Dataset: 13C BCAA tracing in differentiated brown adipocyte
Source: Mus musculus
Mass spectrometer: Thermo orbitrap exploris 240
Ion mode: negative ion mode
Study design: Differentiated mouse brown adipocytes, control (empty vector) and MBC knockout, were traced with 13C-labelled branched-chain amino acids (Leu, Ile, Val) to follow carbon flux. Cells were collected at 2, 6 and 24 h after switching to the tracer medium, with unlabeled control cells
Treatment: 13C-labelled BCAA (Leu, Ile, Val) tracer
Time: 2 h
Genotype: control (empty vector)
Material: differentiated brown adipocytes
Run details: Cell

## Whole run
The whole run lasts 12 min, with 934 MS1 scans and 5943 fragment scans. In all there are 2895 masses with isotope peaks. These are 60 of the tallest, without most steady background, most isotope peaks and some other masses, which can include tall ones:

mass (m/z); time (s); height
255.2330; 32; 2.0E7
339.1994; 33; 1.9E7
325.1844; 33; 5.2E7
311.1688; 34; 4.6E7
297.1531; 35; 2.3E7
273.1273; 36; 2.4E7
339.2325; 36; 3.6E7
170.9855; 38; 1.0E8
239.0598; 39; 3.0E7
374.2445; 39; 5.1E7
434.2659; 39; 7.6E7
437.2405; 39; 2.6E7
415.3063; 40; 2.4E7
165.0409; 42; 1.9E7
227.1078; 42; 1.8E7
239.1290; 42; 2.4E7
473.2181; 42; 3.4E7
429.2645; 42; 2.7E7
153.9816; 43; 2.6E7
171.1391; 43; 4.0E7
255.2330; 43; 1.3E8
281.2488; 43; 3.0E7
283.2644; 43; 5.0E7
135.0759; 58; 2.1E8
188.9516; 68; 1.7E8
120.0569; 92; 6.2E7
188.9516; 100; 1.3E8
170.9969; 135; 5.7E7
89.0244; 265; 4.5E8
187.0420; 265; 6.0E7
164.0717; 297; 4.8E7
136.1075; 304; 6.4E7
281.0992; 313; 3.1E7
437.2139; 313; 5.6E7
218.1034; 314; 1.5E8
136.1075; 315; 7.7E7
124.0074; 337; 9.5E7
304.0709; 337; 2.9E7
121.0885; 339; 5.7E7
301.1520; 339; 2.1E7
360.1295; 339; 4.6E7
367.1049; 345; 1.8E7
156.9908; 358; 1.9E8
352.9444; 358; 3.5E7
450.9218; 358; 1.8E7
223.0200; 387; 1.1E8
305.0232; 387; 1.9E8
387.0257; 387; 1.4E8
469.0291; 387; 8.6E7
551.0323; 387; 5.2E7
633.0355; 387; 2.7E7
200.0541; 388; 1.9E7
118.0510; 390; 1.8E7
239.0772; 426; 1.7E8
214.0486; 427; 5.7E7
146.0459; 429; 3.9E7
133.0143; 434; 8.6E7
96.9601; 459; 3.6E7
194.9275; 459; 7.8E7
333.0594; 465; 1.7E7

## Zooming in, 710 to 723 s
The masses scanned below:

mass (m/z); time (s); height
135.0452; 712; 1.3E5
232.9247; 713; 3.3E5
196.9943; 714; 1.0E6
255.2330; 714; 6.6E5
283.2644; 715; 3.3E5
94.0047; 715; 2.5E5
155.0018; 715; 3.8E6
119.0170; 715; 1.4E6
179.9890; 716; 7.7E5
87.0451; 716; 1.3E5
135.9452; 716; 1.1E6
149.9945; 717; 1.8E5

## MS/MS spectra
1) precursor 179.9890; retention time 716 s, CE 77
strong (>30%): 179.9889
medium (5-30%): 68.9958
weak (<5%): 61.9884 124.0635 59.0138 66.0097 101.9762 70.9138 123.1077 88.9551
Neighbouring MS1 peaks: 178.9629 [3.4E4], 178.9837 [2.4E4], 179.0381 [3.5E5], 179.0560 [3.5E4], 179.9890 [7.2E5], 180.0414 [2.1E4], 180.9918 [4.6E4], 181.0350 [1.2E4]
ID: Best ion formula, uncertain: C3F6NO-. This scan alone may not settle the call.
Peak assignments:
- 179.9889: precursor
- 68.9958: CF3-

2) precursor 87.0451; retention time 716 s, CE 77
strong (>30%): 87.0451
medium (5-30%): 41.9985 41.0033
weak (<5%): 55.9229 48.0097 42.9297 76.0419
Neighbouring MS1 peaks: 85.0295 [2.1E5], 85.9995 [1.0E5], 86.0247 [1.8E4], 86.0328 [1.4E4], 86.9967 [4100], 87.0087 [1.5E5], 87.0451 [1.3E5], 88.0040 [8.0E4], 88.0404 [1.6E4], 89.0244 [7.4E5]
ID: Best ion formula, uncertain: C4H7O2-. The spectrum may be mixed.

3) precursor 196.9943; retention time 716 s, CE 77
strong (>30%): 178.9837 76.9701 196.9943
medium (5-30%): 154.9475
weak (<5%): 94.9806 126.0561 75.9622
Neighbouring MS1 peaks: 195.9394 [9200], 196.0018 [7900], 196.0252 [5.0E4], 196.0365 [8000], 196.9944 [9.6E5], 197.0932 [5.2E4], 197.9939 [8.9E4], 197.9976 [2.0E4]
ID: Likely inorganic or metal-containing ion.

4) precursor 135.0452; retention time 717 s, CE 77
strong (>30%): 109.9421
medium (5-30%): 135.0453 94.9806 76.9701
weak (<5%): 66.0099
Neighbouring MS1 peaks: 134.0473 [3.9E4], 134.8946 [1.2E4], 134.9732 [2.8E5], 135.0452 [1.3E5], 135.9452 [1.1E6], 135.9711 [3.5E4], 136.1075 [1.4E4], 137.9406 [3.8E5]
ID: Best ion formula, uncertain: C8H7O2-. Some main peaks are unassigned, so the spectrum may be mixed. The spectrum may be mixed.

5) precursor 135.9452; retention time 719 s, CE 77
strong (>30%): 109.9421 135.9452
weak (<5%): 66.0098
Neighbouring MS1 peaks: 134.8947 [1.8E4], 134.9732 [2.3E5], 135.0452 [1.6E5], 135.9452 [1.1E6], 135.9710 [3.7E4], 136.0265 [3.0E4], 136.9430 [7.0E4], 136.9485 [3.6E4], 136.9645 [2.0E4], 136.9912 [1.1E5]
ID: Likely inorganic or metal-containing ion.

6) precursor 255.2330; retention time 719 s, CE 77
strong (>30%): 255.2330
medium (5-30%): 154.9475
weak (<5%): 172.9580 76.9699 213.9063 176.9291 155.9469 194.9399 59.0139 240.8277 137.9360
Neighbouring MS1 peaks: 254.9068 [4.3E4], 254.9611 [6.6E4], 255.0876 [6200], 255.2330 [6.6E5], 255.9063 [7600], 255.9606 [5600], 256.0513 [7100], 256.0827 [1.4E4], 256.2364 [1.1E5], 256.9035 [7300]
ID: Ion formula C16H31O2-; adduct and structure open.

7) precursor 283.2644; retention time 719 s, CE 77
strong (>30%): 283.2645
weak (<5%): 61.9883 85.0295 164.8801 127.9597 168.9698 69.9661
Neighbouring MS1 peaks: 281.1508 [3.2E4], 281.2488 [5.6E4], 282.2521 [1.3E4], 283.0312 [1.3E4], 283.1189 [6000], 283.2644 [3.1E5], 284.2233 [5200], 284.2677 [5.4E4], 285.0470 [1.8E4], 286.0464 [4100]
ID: Best ion formula, uncertain: C18H35O2-.

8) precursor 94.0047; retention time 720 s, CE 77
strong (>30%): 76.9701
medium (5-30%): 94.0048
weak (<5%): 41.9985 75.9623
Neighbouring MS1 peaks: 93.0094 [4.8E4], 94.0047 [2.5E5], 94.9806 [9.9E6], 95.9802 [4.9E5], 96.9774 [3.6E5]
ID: Likely inorganic or metal-containing ion.

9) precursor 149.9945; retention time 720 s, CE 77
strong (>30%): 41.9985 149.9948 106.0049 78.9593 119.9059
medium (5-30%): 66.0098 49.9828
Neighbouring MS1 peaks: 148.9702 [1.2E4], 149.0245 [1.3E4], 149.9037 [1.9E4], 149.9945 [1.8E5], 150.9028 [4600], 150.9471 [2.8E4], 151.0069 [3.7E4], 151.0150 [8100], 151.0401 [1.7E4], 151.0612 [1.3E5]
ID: C5N3O3-; most likely C5HN3O3 as [M-H]-. No structure assigned.

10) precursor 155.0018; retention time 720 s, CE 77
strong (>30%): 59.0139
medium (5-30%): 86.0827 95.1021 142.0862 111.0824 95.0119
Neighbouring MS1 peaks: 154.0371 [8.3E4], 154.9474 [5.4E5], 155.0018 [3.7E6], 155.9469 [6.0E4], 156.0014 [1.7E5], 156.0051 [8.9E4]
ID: Small ions: 59.0139 C2H3O2-. Ranked ion formulas (unconfirmed): C3H7O5S- 0.51. If right, neutral C3H8O5S, [M-H]-. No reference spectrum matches.

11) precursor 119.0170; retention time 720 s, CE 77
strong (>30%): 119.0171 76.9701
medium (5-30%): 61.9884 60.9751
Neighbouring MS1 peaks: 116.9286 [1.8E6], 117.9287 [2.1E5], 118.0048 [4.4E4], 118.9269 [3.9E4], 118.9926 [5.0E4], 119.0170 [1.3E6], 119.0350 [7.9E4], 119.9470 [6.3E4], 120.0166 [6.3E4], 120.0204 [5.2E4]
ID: Likely inorganic or metal-containing ion.

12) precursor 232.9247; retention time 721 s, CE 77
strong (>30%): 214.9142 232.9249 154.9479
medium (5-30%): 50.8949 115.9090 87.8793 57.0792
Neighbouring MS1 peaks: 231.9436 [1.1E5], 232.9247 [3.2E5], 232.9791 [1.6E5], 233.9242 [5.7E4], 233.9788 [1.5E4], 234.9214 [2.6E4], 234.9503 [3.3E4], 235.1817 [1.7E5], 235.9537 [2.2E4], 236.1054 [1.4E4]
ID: Likely inorganic or metal-containing ion.

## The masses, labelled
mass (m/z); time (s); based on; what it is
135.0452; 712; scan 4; tentatively C8H7O2- (the spectrum may be mixed)
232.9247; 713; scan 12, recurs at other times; probably an inorganic or metal-containing ion (perhaps background, or a peak's tail)
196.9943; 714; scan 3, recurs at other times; probably an inorganic or metal-containing ion (perhaps background, or a peak's tail)
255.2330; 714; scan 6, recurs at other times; probably C16H31O2- (perhaps background, or a peak's tail)
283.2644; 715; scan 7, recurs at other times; tentatively C18H35O2- (perhaps background, or a peak's tail)
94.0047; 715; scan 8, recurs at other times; probably an inorganic or metal-containing ion (perhaps background, or a peak's tail)
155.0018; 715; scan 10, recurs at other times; unknown (perhaps background, or a peak's tail)
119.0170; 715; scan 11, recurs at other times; probably an inorganic or metal-containing ion (perhaps background, or a peak's tail)
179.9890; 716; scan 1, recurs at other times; tentatively C3F6NO- (perhaps background, or a peak's tail)
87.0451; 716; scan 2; tentatively C4H7O2- (the spectrum may be mixed)
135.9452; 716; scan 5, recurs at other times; probably an inorganic or metal-containing ion (perhaps background, or a peak's tail)
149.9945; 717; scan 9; probably C5HN3O3 [M-H]-